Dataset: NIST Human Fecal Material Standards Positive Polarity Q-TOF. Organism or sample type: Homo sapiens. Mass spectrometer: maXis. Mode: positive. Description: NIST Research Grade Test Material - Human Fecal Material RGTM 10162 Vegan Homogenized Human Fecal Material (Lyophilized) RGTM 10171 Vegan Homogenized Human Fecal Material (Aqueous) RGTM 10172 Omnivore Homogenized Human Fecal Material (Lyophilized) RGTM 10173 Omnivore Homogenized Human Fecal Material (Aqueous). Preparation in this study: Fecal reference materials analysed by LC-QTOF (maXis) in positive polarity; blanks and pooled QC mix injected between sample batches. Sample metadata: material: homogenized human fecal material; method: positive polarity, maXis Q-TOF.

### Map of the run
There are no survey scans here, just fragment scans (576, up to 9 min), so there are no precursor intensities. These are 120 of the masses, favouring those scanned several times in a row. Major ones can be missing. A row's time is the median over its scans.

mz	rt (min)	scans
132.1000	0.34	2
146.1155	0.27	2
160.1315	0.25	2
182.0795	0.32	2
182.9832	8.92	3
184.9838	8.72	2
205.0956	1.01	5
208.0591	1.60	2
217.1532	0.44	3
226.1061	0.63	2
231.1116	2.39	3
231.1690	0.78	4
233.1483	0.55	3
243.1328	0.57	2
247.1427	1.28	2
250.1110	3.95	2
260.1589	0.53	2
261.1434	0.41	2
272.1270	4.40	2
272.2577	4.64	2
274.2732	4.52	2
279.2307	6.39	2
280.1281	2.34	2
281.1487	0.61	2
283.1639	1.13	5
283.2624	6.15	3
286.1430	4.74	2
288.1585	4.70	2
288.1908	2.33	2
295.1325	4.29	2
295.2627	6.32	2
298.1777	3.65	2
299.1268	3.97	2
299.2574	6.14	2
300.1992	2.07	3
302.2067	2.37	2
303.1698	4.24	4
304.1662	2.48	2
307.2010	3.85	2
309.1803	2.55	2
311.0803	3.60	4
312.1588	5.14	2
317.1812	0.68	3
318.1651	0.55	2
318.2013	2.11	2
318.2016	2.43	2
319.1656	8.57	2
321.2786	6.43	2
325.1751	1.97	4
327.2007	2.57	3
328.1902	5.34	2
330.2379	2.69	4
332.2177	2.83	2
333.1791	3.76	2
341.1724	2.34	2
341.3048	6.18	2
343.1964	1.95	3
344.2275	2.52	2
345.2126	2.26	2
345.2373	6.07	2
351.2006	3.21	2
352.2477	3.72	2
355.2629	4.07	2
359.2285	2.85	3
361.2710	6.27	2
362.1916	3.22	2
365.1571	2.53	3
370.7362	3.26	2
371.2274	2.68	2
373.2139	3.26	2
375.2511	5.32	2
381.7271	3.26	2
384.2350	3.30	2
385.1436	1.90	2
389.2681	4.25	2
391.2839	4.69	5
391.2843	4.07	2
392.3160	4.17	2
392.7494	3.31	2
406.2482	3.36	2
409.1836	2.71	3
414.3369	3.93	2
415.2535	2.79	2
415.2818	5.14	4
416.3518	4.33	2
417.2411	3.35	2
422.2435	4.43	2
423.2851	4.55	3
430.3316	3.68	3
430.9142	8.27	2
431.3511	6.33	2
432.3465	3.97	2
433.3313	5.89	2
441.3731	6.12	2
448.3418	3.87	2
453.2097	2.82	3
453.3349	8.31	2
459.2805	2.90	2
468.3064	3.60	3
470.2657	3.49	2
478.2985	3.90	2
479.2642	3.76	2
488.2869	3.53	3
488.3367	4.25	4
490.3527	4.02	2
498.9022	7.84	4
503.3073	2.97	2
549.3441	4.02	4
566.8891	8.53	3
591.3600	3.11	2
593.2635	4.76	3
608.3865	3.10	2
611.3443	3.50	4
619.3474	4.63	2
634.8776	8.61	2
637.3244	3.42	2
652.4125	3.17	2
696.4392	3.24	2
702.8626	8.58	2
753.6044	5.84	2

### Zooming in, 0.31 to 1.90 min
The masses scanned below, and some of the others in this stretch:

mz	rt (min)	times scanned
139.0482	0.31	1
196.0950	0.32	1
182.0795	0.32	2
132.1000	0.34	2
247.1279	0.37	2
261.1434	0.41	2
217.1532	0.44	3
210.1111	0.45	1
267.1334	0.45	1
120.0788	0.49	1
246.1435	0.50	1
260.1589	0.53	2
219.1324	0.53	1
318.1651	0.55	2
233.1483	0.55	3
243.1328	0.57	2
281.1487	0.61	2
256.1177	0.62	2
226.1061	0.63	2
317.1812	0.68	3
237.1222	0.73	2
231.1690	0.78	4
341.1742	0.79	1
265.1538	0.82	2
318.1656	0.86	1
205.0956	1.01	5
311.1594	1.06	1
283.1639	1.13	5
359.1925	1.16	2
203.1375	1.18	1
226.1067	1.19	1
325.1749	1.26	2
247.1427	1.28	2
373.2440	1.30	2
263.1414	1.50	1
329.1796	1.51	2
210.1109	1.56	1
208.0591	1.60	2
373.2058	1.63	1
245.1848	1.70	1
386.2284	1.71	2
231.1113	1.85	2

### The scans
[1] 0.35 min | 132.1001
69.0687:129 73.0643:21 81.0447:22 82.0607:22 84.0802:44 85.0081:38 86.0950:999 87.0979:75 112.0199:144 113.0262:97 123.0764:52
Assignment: Ion C6H14NO2+, likely [M+H]+ of C6H13NO2; structure open.
Ranked candidates for C6H13NO2 [M+H]+:
- 0.18 Isoleucine, CCC(C)C(N)C(=O)O
- 0.08 Leucine, CC(C)CC(N)C(=O)O
- 0.05 Norleucine, CCCCC(N)C(=O)O
- 0.69 not listed
Annotated peaks:
- 86.0950: C5H12N+ (CH2O2 lost)
- 84.0802: C5H10N+ (CH4O2 lost)
- 69.0687: C5H9+ (CH5NO2 lost)

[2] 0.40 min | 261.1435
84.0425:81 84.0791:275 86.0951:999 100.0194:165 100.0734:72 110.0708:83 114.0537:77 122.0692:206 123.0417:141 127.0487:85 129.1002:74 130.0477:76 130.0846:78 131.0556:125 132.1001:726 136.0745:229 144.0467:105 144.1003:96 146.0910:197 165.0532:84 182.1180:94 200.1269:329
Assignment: Ion C11H21N2O5+, likely [M+H]+ of C11H20N2O5; structure open. Likely class: Carboxylic acids and derivatives.
Ranked candidates for C11H20N2O5 [M+H]+:
- 0.07 2-[[(4S)-4-amino-4-carboxybutanoyl]amino]hexanoic acid, CCCCC(NC(=O)CCC(N)C(=O)O)C(=O)O
- 0.03 gamma-Glutamylleucine, CC(C)CC(NC(=O)CCC(N)C(=O)O)C(=O)O
- 0.90 not listed
Annotated peaks:
- 200.1269: C10H18NO3+ (CH3NO2 lost)
- 165.0532: C9H9O3+
- 144.1003: C7H14NO2+
- 136.0745: C8H10NO+
- 132.1001: C6H14NO2+
- 130.0846: C6H12NO2+
- 130.0477: C5H8NO3+
- 129.1002: C6H13N2O+
- 127.0487: C5H7N2O2+
- 123.0417: C7H7O2+
- 114.0537: C5H8NO2+
- 100.0734: C5H10NO+
- 86.0951: C5H12N+
- 84.0791: C5H10N+
- 84.0425: C4H6NO+

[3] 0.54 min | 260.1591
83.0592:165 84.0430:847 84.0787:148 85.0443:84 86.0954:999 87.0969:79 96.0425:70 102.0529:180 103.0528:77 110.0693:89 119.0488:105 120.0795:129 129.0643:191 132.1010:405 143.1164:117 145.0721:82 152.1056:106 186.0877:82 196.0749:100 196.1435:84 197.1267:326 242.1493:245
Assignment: Ion C11H22N3O4+, likely [M+H]+ of C11H21N3O4; structure open. Likely class: Carboxylic acids and derivatives. A better scan would help confirm this.
Annotated peaks:
- 242.1493: C11H20N3O3+ (H2O lost)
- 197.1267: C10H17N2O2+ (CH5NO2 lost)
- 196.1435: C10H18N3O+ (CH2O2 + H2O lost)
- 152.1056: C9H14NO+
- 143.1164: C7H15N2O+
- 132.1010: C6H14NO2+
- 129.0643: C5H9N2O2+
- 120.0795: C8H10N+
- 119.0488: C8H7O+
- 110.0693: C5H8N3+
- 103.0528: C8H7+
- 102.0529: C4H8NO2+
- 96.0425: C5H6NO+
- 86.0954: C5H12N+
- 84.0787: C5H10N+
- 84.0430: C4H6NO+
- 83.0592: C4H7N2+

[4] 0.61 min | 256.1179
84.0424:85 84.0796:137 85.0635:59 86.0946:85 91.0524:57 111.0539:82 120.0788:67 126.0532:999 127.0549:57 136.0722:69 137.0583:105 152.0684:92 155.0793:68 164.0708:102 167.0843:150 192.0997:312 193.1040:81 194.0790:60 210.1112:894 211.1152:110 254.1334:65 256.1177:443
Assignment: Tentative composition C12H18NO5+.
Annotated peaks:
- 256.1177: C12H18NO5+ (precursor)
- 210.1112: C11H16NO3+ (CH2O2 lost)
- 194.0790: C10H12NO3+ (C2H6O2 lost)
- 192.0997: C11H14NO2+ (CH2O2 + H2O lost)
- 152.0684: C8H10NO2+
- 137.0583: C8H9O2+
- 126.0532: C6H8NO2+
- 120.0788: C8H10N+
- 91.0524: C7H7+
- 86.0946: C5H12N+
- 85.0635: C5H9O+
- 84.0796: C5H10N+
- 84.0424: C4H6NO+

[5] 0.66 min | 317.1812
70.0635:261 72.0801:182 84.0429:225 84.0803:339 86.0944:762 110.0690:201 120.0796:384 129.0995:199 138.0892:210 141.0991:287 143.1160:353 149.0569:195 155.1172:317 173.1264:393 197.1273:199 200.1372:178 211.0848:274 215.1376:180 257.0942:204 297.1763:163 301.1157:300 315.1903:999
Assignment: Ion C13H25N4O5+, likely [M+H]+ of C13H24N4O5; structure open. A better scan would help confirm this.
Annotated peaks:
- 215.1376: C10H19N2O3+
- 200.1372: C9H18N3O2+
- 197.1273: C10H17N2O2+
- 173.1264: C8H17N2O2+
- 155.1172: C8H15N2O+
- 143.1160: C7H15N2O+
- 138.0892: C8H12NO+
- 129.0995: C6H13N2O+
- 120.0796: C8H10N+
- 110.0690: C5H8N3+
- 86.0944: C5H12N+
- 84.0803: C5H10N+
- 84.0429: C4H6NO+
- 72.0801: C4H10N+
- 70.0635: C4H8N+

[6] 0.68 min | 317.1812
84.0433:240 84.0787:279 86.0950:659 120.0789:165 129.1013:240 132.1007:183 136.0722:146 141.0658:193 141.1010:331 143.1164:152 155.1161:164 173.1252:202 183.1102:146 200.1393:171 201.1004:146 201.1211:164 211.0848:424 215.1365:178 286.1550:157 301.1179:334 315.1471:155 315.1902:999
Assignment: Ion C13H25N4O5+, likely [M+H]+ of C13H24N4O5; structure open. A better scan would help confirm this.
Annotated peaks:
- 215.1365: C10H19N2O3+
- 201.1211: C9H17N2O3+
- 201.1004: C12H13N2O+
- 183.1102: C9H15N2O2+
- 173.1252: C8H17N2O2+
- 155.1161: C8H15N2O+
- 143.1164: C7H15N2O+
- 141.1010: C7H13N2O+
- 141.0658: C6H9N2O2+
- 132.1007: C6H14NO2+
- 129.1013: C6H13N2O+
- 120.0789: C8H10N+
- 86.0950: C5H12N+
- 84.0787: C5H10N+
- 84.0433: C4H6NO+

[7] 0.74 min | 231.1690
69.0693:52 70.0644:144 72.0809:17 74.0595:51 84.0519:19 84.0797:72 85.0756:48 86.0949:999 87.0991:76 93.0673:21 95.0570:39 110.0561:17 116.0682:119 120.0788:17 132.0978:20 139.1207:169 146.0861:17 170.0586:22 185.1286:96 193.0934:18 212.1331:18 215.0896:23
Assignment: Tentatively H-Ile-Val-OH, CCC(C)C(N)C(=O)NC(C(=O)O)C(C)C or a related isomer (C11H22N2O3, [M+H]+).
Ranked candidates for C11H22N2O3 [M+H]+:
- 0.11 H-Ile-Val-OH, CCC(C)C(N)C(=O)NC(C(=O)O)C(C)C
- 0.09 Leucylvaline, CC(C)CC(N)C(=O)NC(C(=O)O)C(C)C
- 0.80 not listed
Annotated peaks:
- 139.1207: C8H15N2+ (C3H8O3 lost)
- 116.0682: C5H10NO2+
- 86.0949: C5H12N+
- 85.0756: C4H9N2+
- 84.0797: C5H10N+
- 74.0595: C3H8NO+
- 70.0644: C4H8N+
- 69.0693: C5H9+

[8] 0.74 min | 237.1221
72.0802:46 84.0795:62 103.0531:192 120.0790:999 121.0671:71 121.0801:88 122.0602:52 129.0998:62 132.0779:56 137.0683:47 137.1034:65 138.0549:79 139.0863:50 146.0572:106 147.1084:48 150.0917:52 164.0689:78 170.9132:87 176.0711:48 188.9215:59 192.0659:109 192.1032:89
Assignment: Ion C12H17N2O3+, likely [M+H]+ of C12H16N2O3; structure open.
Annotated peaks:
- 164.0689: C9H10NO2+ (C3H7NO lost)
- 146.0572: C9H8NO+ (C3H9NO2 lost)
- 139.0863: C7H11N2O+ (C5H6O2 lost)
- 138.0549: C7H8NO2+ (C5H9NO lost)
- 137.0683: C7H9N2O+
- 132.0779: C9H10N+
- 129.0998: C6H13N2O+
- 122.0602: C7H8NO+
- 120.0790: C8H10N+
- 103.0531: C8H7+
- 84.0795: C5H10N+
- 72.0802: C4H10N+

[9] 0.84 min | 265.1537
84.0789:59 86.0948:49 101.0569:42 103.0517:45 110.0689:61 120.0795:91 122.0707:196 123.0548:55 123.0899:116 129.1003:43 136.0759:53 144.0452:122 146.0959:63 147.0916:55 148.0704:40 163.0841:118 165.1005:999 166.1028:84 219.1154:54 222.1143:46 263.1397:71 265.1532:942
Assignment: Fragments with one fitting formula: 84.0789 C5H10N+. Formula candidates: C14H21N2O3+, score 0.42. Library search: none.

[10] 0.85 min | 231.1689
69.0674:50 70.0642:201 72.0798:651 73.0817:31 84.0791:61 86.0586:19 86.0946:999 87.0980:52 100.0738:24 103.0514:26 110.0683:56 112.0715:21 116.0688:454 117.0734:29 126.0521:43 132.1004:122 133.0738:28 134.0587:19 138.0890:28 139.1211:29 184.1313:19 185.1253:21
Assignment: Tentatively H-Ile-Val-OH, CCC(C)C(N)C(=O)NC(C(=O)O)C(C)C or a related isomer (C11H22N2O3, [M+H]+). Likely class: Carboxylic acids and derivatives.
Ranked candidates for C11H22N2O3 [M+H]+:
- 0.11 H-Ile-Val-OH, CCC(C)C(N)C(=O)NC(C(=O)O)C(C)C
- 0.09 Leucylvaline, CC(C)CC(N)C(=O)NC(C(=O)O)C(C)C
- 0.80 not listed
Annotated peaks:
- 132.1004: C6H14NO2+ (C5H9NO lost)
- 126.0521: C6H8NO2+
- 116.0688: C5H10NO2+
- 86.0946: C5H12N+
- 84.0791: C5H10N+
- 72.0798: C4H10N+
- 70.0642: C4H8N+

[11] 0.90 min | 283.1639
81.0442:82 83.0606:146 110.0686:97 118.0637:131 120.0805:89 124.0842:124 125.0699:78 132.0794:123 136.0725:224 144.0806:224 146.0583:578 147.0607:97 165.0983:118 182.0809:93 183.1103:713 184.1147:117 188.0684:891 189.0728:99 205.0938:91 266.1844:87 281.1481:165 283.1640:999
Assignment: Tentative composition C14H23N2O4+. A better scan would help confirm this.
Annotated peaks:
- 283.1640: C14H23N2O4+ (precursor)
- 205.0938: C11H13N2O2+
- 188.0684: C11H10NO2+
- 183.1103: C9H15N2O2+
- 182.0809: C9H12NO3+
- 146.0583: C9H8NO+
- 144.0806: C10H10N+
- 132.0794: C9H10N+
- 125.0699: C6H9N2O+
- 120.0805: C8H10N+
- 118.0637: C8H8N+
- 83.0606: C4H7N2+
- 81.0442: C4H5N2+

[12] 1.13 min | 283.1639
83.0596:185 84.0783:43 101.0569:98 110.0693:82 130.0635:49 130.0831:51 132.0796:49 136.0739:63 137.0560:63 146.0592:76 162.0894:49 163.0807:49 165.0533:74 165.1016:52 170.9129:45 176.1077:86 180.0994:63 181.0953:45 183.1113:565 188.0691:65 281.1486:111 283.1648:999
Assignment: Tentative composition C14H23N2O4+. A better scan would help confirm this.
Annotated peaks:
- 283.1648: C14H23N2O4+ (precursor)
- 188.0691: C11H10NO2+
- 183.1113: C9H15N2O2+
- 181.0953: C9H13N2O2+
- 180.0994: C10H14NO2+
- 165.1016: C9H13N2O+
- 165.0533: C9H9O3+
- 162.0894: C10H12NO+
- 146.0592: C9H8NO+
- 136.0739: C8H10NO+
- 132.0796: C9H10N+
- 130.0635: C9H8N+
- 84.0783: C5H10N+
- 83.0596: C4H7N2+

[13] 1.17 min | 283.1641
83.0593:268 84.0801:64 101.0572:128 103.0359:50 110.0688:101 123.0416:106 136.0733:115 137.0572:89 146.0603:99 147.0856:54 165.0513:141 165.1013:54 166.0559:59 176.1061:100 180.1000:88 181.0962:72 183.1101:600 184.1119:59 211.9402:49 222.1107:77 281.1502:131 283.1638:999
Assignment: Fragments with one fitting formula: 84.0801 C5H10N+. Formula candidates: C14H23N2O4+, score 0.31. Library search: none.

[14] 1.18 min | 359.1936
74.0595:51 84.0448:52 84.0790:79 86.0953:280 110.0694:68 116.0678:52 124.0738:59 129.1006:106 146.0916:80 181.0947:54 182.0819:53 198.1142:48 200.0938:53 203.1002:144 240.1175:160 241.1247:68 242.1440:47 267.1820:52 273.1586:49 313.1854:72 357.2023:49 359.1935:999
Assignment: Mass differences fit CH2O2 to 313.1854. Fragments with one fitting formula: 116.0678 C5H10NO2+, 86.0953 C5H12N+, 84.0790 C5H10N+, 84.0448 C4H6NO+, 74.0595 C3H8NO+. No formula scored well. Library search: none.

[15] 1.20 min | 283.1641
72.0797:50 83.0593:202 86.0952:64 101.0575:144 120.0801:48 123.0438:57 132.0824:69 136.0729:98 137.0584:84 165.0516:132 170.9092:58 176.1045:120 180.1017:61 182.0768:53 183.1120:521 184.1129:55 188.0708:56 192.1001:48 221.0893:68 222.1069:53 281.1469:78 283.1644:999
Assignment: Formula candidates: C14H23N2O4+, score 0.88. If right, neutral C14H22N2O4, [M+H]+. Under C14H23N2O4+: fragments: 221.0893 C11H13N2O3+, 192.1001 C11H14NO2+, 183.1120 C9H15N2O2+, 180.1017 C10H14NO2+, 176.1045 C11H14NO+, 165.0516 C9H9O3+, 137.0584 C8H9O2+, 136.0729 C8H10NO+, 123.0438 C7H7O2+, 120.0801 C8H10N+, 101.0575 C5H9O2+, 86.0952 C5H12N+, 83.0593 C4H7N2+, 72.0797 C4H10N+. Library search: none.

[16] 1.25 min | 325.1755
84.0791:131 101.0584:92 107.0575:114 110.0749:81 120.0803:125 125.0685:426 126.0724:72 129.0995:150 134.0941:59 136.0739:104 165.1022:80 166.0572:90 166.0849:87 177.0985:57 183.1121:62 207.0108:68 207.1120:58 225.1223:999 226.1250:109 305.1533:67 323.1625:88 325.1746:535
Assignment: Fragments with one fitting formula: 120.0803 C8H10N+, 84.0791 C5H10N+. Formula candidates: C16H25N2O5+, score 0.21. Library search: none.

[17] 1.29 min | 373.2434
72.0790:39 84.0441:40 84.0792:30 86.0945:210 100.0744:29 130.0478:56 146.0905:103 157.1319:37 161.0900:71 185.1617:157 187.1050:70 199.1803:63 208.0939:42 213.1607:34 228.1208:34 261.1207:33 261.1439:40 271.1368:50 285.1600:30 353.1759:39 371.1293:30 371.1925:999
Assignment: Tentative composition C17H33N4O5+.

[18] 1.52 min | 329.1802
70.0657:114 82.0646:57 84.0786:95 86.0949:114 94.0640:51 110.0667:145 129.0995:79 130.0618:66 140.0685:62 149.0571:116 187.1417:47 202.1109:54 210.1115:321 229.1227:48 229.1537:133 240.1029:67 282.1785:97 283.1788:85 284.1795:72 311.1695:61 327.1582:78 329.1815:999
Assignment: Fragments with one fitting formula: 86.0949 C5H12N+, 84.0786 C5H10N+, 82.0646 C5H8N+, 70.0657 C4H8N+. No formula scored well. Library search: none.

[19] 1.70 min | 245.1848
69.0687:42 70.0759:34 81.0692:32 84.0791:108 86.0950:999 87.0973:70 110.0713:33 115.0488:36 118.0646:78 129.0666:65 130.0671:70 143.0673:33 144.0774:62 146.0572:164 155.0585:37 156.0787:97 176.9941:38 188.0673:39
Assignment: Ion C12H25N2O3+, likely [M+H]+ of C12H24N2O3; structure open. Likely class: Carboxylic acids and derivatives.
Annotated peaks:
- 118.0646: C8H8N+
- 86.0950: C5H12N+
- 84.0791: C5H10N+
- 69.0687: C5H9+

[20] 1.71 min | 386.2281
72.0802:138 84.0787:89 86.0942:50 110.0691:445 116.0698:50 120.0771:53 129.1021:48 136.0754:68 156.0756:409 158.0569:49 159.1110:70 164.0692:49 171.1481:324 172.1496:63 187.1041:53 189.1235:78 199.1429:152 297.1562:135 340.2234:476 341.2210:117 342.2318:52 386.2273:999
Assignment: Tentative composition C18H32N3O6+. A better scan would help confirm this.
Annotated peaks:
- 386.2273: C18H32N3O6+ (precursor)
- 342.2318: C17H32N3O4+ (CO2 lost)
- 297.1562: C18H21N2O2+
- 199.1429: C10H19N2O2+
- 187.1041: C8H15N2O3+
- 171.1481: C9H19N2O+
- 164.0692: C9H10NO2+
- 159.1110: C7H15N2O2+
- 158.0569: C10H8NO+
- 156.0756: C6H10N3O2+
- 136.0754: C8H10NO+
- 129.1021: C6H13N2O+
- 116.0698: C5H10NO2+
- 110.0691: C5H8N3+
- 86.0942: C5H12N+
- 84.0787: C5H10N+
- 72.0802: C4H10N+

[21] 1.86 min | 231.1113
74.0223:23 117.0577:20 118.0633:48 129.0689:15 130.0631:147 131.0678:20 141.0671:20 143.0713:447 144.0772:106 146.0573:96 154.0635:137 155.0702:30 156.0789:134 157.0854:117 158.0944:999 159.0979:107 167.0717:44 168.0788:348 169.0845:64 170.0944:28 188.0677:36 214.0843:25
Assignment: [M+H]+ of Tetrahydroharman-3-carboxylic acid (C13H14N2O2); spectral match. CC1NC(C(=O)O)Cc2c1[nH]c1ccccc21 Regioisomers cannot be ruled out by MS2.
Annotated peaks:
- 214.0843: C13H12NO2+ (NH3 lost)
- 188.0677: C11H10NO2+ (C2H5N lost)
- 170.0944: C12H12N+ (CH3NO2 lost)
- 168.0788: C12H10N+ (CH5NO2 lost)
- 158.0944: C11H12N+ (C2H3NO2 lost)
- 156.0789: C11H10N+ (C2H5NO2 lost)
- 154.0635: C11H8N+ (C2H7NO2 lost)
- 146.0573: C9H8NO+ (C4H7NO lost)
- 130.0631: C9H8N+ indolylmethyl (quinolinium)
- 118.0633: C8H8N+
- 74.0223: C2H4NO2+

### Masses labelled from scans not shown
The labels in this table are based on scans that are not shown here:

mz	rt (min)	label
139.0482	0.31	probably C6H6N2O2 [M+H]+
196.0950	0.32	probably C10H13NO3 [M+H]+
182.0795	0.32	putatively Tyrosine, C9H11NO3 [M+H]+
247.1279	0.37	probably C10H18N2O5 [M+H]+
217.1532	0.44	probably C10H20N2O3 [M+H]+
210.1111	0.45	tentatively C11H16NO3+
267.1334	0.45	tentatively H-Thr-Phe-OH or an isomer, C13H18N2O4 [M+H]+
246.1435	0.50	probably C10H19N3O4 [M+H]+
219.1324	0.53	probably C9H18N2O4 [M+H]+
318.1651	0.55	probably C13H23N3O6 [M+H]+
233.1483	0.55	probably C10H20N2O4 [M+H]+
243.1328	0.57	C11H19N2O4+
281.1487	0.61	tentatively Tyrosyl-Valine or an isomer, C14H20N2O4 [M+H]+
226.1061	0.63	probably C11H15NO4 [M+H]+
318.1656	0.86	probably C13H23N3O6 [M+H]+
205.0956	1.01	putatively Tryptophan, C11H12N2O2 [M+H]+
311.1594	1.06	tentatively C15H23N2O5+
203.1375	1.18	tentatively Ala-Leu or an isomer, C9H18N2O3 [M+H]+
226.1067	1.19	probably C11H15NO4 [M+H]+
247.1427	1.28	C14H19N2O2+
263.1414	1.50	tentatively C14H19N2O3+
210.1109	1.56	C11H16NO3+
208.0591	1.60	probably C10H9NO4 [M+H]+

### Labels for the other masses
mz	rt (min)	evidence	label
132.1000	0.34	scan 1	probably C6H13NO2 [M+H]+
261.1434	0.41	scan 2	probably C11H20N2O5 [M+H]+
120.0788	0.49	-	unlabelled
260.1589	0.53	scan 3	probably C11H21N3O4 [M+H]+
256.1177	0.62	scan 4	tentatively C12H18NO5+
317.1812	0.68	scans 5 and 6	probably C13H24N4O5 [M+H]+
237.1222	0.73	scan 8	probably C12H16N2O3 [M+H]+
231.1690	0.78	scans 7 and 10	tentatively H-Ile-Val-OH or an isomer, C11H22N2O3 [M+H]+
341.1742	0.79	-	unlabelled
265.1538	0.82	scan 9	unlabelled
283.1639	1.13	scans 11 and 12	tentatively C14H23N2O4+
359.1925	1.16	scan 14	unlabelled
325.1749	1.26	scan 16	unlabelled
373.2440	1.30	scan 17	tentatively C17H33N4O5+
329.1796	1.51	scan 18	unlabelled
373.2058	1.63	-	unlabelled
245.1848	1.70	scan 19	probably C12H24N2O3 [M+H]+
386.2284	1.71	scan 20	tentatively C18H32N3O6+
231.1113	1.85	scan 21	putatively Tetrahydroharman-3-carboxylic acid, C13H14N2O2 [M+H]+